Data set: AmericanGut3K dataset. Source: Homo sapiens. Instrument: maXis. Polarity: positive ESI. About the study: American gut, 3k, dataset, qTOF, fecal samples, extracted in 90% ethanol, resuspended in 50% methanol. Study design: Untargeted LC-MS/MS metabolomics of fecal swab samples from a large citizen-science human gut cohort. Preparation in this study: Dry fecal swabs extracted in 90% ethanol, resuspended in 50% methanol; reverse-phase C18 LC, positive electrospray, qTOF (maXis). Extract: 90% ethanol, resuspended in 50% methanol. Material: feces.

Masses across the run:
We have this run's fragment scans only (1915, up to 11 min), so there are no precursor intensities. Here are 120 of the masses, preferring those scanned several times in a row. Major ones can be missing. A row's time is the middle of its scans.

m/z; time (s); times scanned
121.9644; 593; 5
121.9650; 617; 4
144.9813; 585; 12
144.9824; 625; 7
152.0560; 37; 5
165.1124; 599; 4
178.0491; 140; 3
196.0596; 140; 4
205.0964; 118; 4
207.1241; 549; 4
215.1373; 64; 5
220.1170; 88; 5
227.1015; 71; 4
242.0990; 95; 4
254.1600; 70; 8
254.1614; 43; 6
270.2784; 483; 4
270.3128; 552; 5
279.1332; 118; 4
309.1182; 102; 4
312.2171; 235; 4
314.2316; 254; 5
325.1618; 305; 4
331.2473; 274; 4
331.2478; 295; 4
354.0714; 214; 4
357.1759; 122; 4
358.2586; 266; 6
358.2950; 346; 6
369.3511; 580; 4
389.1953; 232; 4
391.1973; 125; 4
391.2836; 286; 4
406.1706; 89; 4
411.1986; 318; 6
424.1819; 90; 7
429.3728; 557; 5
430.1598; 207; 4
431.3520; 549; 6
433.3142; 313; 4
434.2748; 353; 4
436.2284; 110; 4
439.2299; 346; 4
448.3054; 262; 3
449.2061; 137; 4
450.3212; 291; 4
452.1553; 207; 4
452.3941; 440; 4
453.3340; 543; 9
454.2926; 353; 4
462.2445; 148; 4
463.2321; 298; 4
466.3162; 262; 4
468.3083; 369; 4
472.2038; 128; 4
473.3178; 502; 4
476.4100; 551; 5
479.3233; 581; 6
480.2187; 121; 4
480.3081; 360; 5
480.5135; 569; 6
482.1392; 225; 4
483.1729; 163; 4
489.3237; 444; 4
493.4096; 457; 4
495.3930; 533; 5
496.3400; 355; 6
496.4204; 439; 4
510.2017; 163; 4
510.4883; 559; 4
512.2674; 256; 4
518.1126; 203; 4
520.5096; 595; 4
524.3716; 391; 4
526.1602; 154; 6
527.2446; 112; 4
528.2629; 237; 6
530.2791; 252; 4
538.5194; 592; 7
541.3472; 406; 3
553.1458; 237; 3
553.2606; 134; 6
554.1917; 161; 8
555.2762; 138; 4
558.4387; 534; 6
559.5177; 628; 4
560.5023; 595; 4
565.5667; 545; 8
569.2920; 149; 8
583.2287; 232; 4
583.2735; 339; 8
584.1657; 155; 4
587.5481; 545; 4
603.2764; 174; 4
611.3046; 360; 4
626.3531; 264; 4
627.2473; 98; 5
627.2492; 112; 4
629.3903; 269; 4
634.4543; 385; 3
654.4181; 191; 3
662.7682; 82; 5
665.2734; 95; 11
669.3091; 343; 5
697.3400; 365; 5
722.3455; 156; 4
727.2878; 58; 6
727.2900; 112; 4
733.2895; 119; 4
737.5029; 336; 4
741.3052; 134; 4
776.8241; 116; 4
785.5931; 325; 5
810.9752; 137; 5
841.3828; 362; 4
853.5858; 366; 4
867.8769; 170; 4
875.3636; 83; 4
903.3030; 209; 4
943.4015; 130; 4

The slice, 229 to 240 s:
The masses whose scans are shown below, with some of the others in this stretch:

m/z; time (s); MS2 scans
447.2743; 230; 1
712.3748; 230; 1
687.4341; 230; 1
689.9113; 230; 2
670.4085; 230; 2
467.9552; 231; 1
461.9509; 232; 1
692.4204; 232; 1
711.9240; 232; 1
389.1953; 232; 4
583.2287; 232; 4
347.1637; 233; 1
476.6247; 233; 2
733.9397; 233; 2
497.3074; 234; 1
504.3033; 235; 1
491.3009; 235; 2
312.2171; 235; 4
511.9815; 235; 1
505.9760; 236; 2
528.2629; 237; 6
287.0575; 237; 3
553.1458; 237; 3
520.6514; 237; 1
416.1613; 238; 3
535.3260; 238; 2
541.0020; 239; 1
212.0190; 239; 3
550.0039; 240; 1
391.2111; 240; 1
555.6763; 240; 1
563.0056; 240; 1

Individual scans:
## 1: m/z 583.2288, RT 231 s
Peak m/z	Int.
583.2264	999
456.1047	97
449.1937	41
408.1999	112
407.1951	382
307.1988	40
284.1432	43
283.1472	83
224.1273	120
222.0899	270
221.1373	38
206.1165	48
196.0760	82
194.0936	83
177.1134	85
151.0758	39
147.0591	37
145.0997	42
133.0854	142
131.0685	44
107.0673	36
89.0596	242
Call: Likely COc1ccccc1OCCNCC(COc1cccc2[nH]c3ccccc3c12)OC1OC(C(=O)O)C(O)C(O)C1O or a close isomer (C30H34N2O10, [M+H]+). Confidence 0.74.
Chance of each structure for C30H34N2O10 [M+H]+: 0.45 COc1ccccc1OCCNCC(COc1cccc2[nH]c3ccccc3c12)OC1OC(C(=O)O)C(O)C(O)C1O | 0.09 COc1ccccc1OCCN(CC(O)COc1cccc2[nH]c3ccccc3c12)C1OC(C(=O)O)C(O)C(O)C1O | 0.46 something else
Assigned peaks: 89.0596 C4H9O2+ | 131.0685 C6H11O3+ | 133.0854 C6H13O3+ | 145.0997 C11H13+ | 177.1134 C11H15NO+• | 194.0936 C14H12N+ | 206.1165 C12H16NO2+ | 221.1373 C10H21O5+ | 222.0899 C15H12NO+ | 224.1273 C12H18NO3+ | 284.1432 C21H18N+ | 307.1988 C17H27N2O3+ | 407.1951 C24H27N2O4+ | 449.1937 C27H29O6+ | 456.1047 C23H20O10+• | 583.2264 precursor

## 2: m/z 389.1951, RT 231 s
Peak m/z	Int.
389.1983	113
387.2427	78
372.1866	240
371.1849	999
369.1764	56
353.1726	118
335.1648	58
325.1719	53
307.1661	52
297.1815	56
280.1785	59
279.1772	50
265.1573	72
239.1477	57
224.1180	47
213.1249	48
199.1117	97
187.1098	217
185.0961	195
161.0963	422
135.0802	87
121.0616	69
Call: Likely formula C22H28O6 ([M+H]+, ion C22H29O6+). Confidence 0.96. Class: Steroids and steroid derivatives.
Chance of each structure for C22H28O6 [M+H]+: 0.16 CC1CC2C(C(O)CC3(C)C2CCC3(O)C(=O)C(=O)O)C2(C)C=CC(=O)C=C12 (in silico) | 0.84 something else
Assigned peaks: 135.0802 C9H11O+ | 185.0961 C13H13O+ | 187.1098 C13H15O+ | 199.1117 C14H15O+ | 213.1249 C15H17O+ | 239.1477 C10H23O6+ | 265.1573 C19H21O+ | 297.1815 C20H25O2+ (C2H4O4 lost) | 307.1661 C21H23O2+ | 353.1726 C22H25O4+ (2 H2O lost) | 371.1849 C22H27O5+ (H2O lost)

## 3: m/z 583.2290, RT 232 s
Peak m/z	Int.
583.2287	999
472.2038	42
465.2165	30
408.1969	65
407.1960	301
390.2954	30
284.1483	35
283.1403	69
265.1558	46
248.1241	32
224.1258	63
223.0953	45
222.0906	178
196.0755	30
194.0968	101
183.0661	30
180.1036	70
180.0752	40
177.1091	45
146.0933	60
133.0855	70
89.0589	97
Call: Likely COc1ccccc1OCCNCC(COc1cccc2[nH]c3ccccc3c12)OC1OC(C(=O)O)C(O)C(O)C1O or a close isomer (C30H34N2O10, [M+H]+). Confidence 0.74.
Chance of each structure for C30H34N2O10 [M+H]+: 0.45 COc1ccccc1OCCNCC(COc1cccc2[nH]c3ccccc3c12)OC1OC(C(=O)O)C(O)C(O)C1O | 0.10 COc1ccccc1OCCN(CC(O)COc1cccc2[nH]c3ccccc3c12)C1OC(C(=O)O)C(O)C(O)C1O | 0.04 COc1ccccc1OCCNCC(O)COc1cccc2c1c1ccccc1n2C1OC(C(=O)O)C(O)C(O)C1O (in silico) | 0.41 something else
Assigned peaks: 89.0589 C4H9O2+ | 133.0855 C6H13O3+ | 183.0661 C12H9NO+• | 196.0755 C13H10NO+ | 222.0906 C15H12NO+ | 224.1258 C12H18NO3+ | 265.1558 C19H21O+ | 283.1403 C17H19N2O2+ | 284.1483 C14H22NO5+ | 583.2287 precursor

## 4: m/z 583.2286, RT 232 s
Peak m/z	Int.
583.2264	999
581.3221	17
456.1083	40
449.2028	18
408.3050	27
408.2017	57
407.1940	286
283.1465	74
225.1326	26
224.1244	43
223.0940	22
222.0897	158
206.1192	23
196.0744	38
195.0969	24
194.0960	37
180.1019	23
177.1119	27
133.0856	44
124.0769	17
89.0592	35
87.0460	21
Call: Likely formula C30H34N2O10 ([M+H]+, ion C30H35N2O10+). Confidence 0.91.
Assigned peaks: 89.0592 C4H9O2+ | 133.0856 C6H13O3+ | 177.1119 C8H17O4+ | 180.1019 C10H14NO2+ | 194.0960 C14H12N+ | 195.0969 C6H15N2O5+ | 196.0744 C13H10NO+ | 222.0897 C15H12NO+ | 225.1326 C9H21O6+ | 407.1940 C24H27N2O4+ | 449.2028 C26H29N2O5+ | 583.2264 precursor

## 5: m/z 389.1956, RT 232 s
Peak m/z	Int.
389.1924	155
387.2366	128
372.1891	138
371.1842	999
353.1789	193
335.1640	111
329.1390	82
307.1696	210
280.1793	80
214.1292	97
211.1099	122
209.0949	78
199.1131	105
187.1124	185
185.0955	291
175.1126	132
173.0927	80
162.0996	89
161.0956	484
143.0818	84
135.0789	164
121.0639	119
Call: Likely formula C22H28O6 ([M+H]+, ion C22H29O6+). Confidence 0.95.
Chance of each structure for C22H28O6 [M+H]+: 0.16 CC1CC2C(C(O)CC3(C)C2CCC3(O)C(=O)C(=O)O)C2(C)C=CC(=O)C=C12 (in silico) | 0.84 something else
Assigned peaks: 121.0639 C8H9O+ | 135.0789 C9H11O+ | 161.0956 C11H13O+ | 185.0955 C13H13O+ | 209.0949 C15H13O+ | 211.1099 C15H15O+ | 335.1640 C22H23O3+ (3 H2O lost) | 371.1842 C22H27O5+ (H2O lost) | 389.1924 precursor

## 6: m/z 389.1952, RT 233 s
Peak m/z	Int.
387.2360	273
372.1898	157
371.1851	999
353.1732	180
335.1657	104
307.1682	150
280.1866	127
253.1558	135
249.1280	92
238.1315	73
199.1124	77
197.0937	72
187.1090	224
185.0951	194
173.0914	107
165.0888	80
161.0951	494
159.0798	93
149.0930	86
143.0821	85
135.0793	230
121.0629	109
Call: Likely formula C22H28O6 ([M+H]+, ion C22H29O6+). Confidence 0.79.
Chance of each structure for C22H28O6 [M+H]+: 0.14 Macquarimicin B, CC(=O)CC1C2=C(O)CC(CC(O)CC3C=CC4C(=O)C(C)CC4C31)OC2=O | 0.05 CC1CC2C(C(O)CC3(C)C2CCC3(O)C(=O)C(=O)O)C2(C)C=CC(=O)C=C12 (in silico) | 0.81 something else
Assigned peaks: 121.0629 C8H9O+ | 135.0793 C9H11O+ | 159.0798 C11H11O+ | 161.0951 C11H13O+ | 165.0888 C10H13O2+ | 185.0951 C13H13O+ | 187.1090 C13H15O+ | 197.0937 C14H13O+ | 253.1558 C18H21O+ | 307.1682 C21H23O2+ | 353.1732 C22H25O4+ (2 H2O lost) | 371.1851 C22H27O5+ (H2O lost)

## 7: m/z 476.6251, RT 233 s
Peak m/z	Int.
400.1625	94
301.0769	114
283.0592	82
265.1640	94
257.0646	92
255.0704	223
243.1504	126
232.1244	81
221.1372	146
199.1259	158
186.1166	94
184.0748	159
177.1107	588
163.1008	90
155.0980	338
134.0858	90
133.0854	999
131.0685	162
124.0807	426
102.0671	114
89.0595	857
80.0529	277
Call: Low-mass fragments fit 89.0595 C4H9O2+. Commonly read as 89.0595 (polyethylene glycol unit), though other structures fit. No confident formula. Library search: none.

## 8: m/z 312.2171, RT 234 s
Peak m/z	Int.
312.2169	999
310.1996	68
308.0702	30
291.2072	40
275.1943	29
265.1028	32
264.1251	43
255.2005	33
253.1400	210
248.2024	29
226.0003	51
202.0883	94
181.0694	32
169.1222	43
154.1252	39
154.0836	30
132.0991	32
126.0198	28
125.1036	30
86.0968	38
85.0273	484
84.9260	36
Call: Ion formula probably C17H30NO4+. Confidence 0.88.
Assigned peaks: 85.0273 C4H5O2+ | 86.0968 C5H12N+ | 169.1222 C10H17O2+ | 253.1400 C14H21O4+ (C3H9N lost) | 312.2169 precursor

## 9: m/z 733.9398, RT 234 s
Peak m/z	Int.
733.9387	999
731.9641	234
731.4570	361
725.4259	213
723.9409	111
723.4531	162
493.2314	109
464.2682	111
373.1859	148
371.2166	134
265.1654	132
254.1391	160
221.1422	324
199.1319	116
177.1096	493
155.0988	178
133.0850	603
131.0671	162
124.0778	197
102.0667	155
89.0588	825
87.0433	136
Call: Low-mass fragments fit 89.0588 C4H9O2+, 87.0433 C4H7O2+. Commonly read as 89.0588 (polyethylene glycol unit), though other structures fit. No confident formula. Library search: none.

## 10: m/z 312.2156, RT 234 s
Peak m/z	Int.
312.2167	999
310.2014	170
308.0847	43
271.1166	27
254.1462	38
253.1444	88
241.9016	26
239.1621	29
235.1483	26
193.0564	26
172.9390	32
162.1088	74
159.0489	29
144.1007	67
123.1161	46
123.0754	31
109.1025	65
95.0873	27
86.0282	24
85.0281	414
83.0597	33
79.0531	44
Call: Likely formula C17H29NO4 ([M+H]+, ion C17H30NO4+). Confidence 0.73.
Assigned peaks: 79.0531 C6H7+ | 85.0281 C4H5O2+ | 123.1161 C9H15+ | 144.1007 C7H14NO2+ | 239.1621 C14H23O3+ (C3H7NO lost) | 312.2167 precursor

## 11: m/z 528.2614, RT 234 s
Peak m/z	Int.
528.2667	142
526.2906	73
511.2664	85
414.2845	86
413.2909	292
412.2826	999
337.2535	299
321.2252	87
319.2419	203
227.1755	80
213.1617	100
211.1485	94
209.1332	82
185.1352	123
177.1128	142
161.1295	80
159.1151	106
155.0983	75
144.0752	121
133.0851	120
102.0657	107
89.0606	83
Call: Ion formula probably C26H42NO8S+. Confidence 0.80.
Assigned peaks: 133.0851 C6H13O3+ | 159.1151 C12H15+ | 177.1128 C11H15NO+• | 185.1352 C11H21S+ | 209.1332 C13H21S+ | 211.1485 C13H23S+ | 213.1617 C16H21+ | 321.2252 C16H33O6+ | 412.2826 C23H42NO3S+

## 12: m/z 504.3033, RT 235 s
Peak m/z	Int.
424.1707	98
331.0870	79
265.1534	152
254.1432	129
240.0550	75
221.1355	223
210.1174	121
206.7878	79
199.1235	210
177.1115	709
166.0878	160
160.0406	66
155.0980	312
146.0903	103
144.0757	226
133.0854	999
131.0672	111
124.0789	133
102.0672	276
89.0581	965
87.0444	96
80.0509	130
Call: Ion formula probably C21H46NO12+. This scan alone may not settle the call. Confidence 0.81.
Assigned peaks: 87.0444 C4H7O2+ | 89.0581 C4H9O2+ | 133.0854 C6H13O3+ | 177.1115 C8H17O4+ | 221.1355 C10H21O5+

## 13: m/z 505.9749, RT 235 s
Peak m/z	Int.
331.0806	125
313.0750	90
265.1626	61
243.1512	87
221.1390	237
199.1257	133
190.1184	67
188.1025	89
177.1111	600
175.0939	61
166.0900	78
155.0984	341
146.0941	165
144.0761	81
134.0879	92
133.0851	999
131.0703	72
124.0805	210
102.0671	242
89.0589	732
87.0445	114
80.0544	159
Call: Low-mass fragments fit 89.0589 C4H9O2+, 87.0445 C4H7O2+. Commonly read as 89.0589 (polyethylene glycol unit), though other structures fit. No confident formula. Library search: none.

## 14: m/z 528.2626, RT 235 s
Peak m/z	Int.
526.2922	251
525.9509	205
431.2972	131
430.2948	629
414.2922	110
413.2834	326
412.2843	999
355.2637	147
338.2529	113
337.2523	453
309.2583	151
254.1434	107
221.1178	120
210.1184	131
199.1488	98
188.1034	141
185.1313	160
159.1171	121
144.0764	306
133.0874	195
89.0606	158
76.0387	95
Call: Ion formula C26H42NO8S+; adduct and structure open. Confidence 0.98.
Assigned peaks: 76.0387 C2H6NO2+ | 133.0874 C9H11N+• | 185.1313 C14H17+ | 199.1488 C12H23S+ | 221.1178 C10H21O3S+ | 309.2583 C20H37S+ | 355.2637 C21H39O2S+ | 412.2843 C23H42NO3S+ | 413.2834 C23H41O6+ | 430.2948 C26H40NO4+ (H2O4S lost)

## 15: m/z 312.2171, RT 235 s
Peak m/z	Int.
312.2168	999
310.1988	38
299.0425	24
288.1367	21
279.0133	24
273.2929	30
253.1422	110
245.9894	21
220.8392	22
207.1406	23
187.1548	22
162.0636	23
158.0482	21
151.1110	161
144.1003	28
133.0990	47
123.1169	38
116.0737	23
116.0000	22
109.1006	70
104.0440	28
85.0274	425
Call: CAR 10:2, C17H29NO4, [M+H]+; acylcarnitine by its class-specific fragments.
Assigned peaks: 85.0274 C4H5O2+ | 109.1006 C8H13+ | 123.1169 C9H15+ | 133.0990 C10H13+ | 144.1003 C7H14NO2+ | 151.1110 C10H15O+ | 253.1422 C14H21O4+ (C3H9N lost) | 312.2168 precursor

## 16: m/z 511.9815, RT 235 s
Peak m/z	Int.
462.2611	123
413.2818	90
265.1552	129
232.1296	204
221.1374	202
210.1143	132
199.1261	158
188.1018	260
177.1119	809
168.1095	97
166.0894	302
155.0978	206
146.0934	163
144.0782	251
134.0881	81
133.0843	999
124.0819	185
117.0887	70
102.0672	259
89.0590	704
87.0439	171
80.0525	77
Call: Low-mass fragments fit 89.0590 C4H9O2+, 87.0439 C4H7O2+. Commonly read as 89.0590 (polyethylene glycol unit), though other structures fit. No confident formula. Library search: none.

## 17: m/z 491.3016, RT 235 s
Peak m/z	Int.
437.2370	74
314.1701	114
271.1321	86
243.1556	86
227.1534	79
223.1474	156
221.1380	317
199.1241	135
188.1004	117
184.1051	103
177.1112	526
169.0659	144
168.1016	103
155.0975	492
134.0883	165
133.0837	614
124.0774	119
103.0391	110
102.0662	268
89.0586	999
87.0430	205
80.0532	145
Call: Ion formula probably C28H43O7+. This scan alone may not settle the call. Confidence 0.74.
Assigned peaks: 87.0430 C4H7O2+ | 103.0391 C4H7O3+ | 223.1474 C17H19+ | 243.1556 C13H23O4+ | 271.1321 C17H19O3+ | 314.1701 C16H26O6+•

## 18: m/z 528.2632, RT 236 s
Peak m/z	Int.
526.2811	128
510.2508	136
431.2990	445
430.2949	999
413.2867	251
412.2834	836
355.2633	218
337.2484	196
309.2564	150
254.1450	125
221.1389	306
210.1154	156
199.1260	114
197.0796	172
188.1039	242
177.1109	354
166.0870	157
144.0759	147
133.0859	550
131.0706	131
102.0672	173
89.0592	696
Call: Likely formula C26H41NO8S ([M+H]+, ion C26H42NO8S+). Confidence 0.78. Class: Steroids and steroid derivatives.
Assigned peaks: 89.0592 C4H9O2+ | 131.0706 C6H11O3+ | 133.0859 C6H13O3+ | 177.1109 C8H17O4+ | 197.0796 C10H13O4+ | 210.1154 C8H20NO3S+ | 221.1389 C13H19NO2+• | 337.2484 C24H33O+ | 412.2834 C23H42NO3S+ | 430.2949 C26H40NO4+ (H2O4S lost) | 510.2508 C26H40NO7S+ (H2O lost)

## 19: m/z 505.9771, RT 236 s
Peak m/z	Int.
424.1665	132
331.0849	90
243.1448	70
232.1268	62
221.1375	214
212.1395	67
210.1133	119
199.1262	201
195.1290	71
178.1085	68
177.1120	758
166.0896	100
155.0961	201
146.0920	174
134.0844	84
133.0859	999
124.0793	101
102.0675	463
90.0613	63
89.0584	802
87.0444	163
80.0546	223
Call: Low-mass fragments fit 89.0584 C4H9O2+, 87.0444 C4H7O2+. Commonly read as 89.0584 (polyethylene glycol unit), though other structures fit. No confident formula. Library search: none.

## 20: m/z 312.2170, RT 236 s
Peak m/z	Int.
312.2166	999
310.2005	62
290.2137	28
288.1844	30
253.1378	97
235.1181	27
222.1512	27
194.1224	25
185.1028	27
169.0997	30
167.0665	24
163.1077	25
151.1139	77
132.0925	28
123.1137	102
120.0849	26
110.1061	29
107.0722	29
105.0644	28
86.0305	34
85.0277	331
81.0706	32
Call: Ion formula probably C17H30NO4+.

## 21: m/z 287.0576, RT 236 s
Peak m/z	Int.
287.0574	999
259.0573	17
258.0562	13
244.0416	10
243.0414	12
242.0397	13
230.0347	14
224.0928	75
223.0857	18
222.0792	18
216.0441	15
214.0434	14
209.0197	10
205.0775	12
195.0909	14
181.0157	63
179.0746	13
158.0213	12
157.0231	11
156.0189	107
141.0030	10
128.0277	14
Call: Ion formula probably C15H12ClN2O2+. Confidence 0.80.
Assigned peaks: 156.0189 C7H7ClNO+ | 181.0157 C8H6ClN2O+ | 195.0909 C13H11N2+ (C2HClO2 lost) | 216.0441 C12H9ClN2+• | 223.0857 C14H11N2O+ (CHClO lost) | 224.0928 C14H12N2O+• | 230.0347 C13H9ClNO+ (C2H3NO lost) | 243.0414 C14H10ClNO+• | 287.0574 precursor

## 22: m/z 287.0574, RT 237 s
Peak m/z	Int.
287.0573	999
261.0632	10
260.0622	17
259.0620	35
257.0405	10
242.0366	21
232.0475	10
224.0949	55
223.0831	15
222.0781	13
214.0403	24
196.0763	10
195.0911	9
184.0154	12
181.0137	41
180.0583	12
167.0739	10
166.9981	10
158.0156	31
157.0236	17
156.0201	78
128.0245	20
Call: Ion formula probably C15H12ClN2O2+. Confidence 0.80.
Assigned peaks: 128.0245 C6H7ClN+ | 156.0201 C7H7ClNO+ | 181.0137 C8H6ClN2O+ | 184.0154 C8H7ClNO2+ | 195.0911 C13H11N2+ (C2HClO2 lost) | 214.0403 C13H9ClN+ (C2H3NO2 lost) | 222.0781 C14H10N2O+• | 242.0366 C14H9ClNO+ (CH3NO lost) | 259.0620 C14H12ClN2O+ (CO lost) | 287.0573 precursor

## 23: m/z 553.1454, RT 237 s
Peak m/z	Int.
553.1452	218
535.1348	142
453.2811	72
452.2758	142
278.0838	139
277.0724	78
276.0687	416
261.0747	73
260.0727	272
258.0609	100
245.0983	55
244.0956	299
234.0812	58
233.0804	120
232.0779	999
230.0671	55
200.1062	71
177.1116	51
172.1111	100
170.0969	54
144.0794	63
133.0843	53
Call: Low-mass fragments fit 172.1111 C12H14N+, 144.0794 C10H10N+. No confident formula. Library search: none.

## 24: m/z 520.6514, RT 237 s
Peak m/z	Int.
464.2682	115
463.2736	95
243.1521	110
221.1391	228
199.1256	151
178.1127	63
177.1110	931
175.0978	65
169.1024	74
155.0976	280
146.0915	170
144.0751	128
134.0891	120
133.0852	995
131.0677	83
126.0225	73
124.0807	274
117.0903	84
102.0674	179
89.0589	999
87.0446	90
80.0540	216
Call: Low-mass fragments fit 144.0751 C5H10N3O2+, 89.0589 C4H9O2+, 87.0446 C4H7O2+. Commonly read as 89.0589 (polyethylene glycol unit), though other structures fit. No confident formula. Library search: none.

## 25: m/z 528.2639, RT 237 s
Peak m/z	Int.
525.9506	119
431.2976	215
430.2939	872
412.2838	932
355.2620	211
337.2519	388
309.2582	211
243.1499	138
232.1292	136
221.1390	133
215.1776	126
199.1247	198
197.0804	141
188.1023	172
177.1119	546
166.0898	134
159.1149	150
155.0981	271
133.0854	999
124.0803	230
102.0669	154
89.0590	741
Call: Likely formula C26H41NO8S ([M+H]+, ion C26H42NO8S+). Confidence 0.78.
Assigned peaks: 89.0590 C4H9O2+ | 133.0854 C6H13O3+ | 159.1149 C12H15+ | 177.1119 C8H17O4+ | 197.0804 C10H13O4+ | 215.1776 C16H23+ | 221.1390 C13H19NO2+• | 309.2582 C20H37S+ | 412.2838 C23H42NO3S+ | 430.2939 C26H40NO4+ (H2O4S lost)

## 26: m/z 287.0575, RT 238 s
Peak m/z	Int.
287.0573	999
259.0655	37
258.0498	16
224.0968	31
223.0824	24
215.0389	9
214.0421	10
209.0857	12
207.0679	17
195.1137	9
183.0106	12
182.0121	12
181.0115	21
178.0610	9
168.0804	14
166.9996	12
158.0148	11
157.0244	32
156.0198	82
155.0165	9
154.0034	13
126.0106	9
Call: Ion formula probably C15H12ClN2O2+.

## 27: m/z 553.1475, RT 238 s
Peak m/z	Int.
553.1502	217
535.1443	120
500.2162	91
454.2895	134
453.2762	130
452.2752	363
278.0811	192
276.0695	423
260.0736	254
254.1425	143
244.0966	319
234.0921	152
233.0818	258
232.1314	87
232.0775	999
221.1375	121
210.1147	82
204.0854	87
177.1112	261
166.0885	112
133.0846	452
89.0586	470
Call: Low-mass fragments fit 89.0586 C4H9O2+. Commonly read as 89.0586 (polyethylene glycol unit), though other structures fit. No confident formula. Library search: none.

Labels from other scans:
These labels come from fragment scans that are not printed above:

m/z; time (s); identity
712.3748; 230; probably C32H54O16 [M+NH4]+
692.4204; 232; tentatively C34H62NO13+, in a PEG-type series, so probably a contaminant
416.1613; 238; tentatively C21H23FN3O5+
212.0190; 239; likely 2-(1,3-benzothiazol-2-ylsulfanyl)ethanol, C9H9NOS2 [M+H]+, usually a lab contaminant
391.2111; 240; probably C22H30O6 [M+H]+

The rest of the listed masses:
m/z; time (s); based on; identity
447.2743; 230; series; probably a PEG-type polymer or detergent, one of a series with steps of C2H4O
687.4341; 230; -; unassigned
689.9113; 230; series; probably a PEG-type polymer or detergent, one of a series with steps of C2H4O
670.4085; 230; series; probably a PEG-type polymer or detergent, one of a series with steps of C2H4O
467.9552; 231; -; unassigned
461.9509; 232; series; probably a PEG-type polymer or detergent, one of a series with steps of C2H4O
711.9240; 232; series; probably a PEG-type polymer or detergent, one of a series with steps of C2H4O
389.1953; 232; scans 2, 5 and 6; probably C22H28O6 [M+H]+
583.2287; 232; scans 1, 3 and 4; likely COc1ccccc1OCCNCC(COc1cccc2[nH]c3ccccc3c12)OC1OC(C(=O)O)C(O)C(O)C1O or an isomer, C30H34N2O10 [M+H]+
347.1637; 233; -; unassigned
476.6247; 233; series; probably a PEG-type polymer or detergent, one of a series with steps of C2H4O
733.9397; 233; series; probably a PEG-type polymer or detergent, one of a series with steps of C2H4O
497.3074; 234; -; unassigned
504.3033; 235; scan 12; tentatively C21H46NO12+
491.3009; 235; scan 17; tentatively C28H43O7+, in a PEG-type series, so probably a contaminant
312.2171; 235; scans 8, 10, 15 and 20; CAR 10:2, C17H29NO4 [M+H]+
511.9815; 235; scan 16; unassigned
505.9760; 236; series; probably a PEG-type polymer or detergent, one of a series with steps of C2H4O
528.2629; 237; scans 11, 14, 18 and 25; probably C26H41NO8S [M+H]+
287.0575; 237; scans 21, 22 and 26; tentatively C15H12ClN2O2+
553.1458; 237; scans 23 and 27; unassigned
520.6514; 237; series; probably a PEG-type polymer or detergent, one of a series with steps of C2H4O
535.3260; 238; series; probably a PEG-type polymer or detergent, one of a series with steps of C2H4O
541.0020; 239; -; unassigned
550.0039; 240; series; probably a PEG-type polymer or detergent, one of a series with steps of C2H4O
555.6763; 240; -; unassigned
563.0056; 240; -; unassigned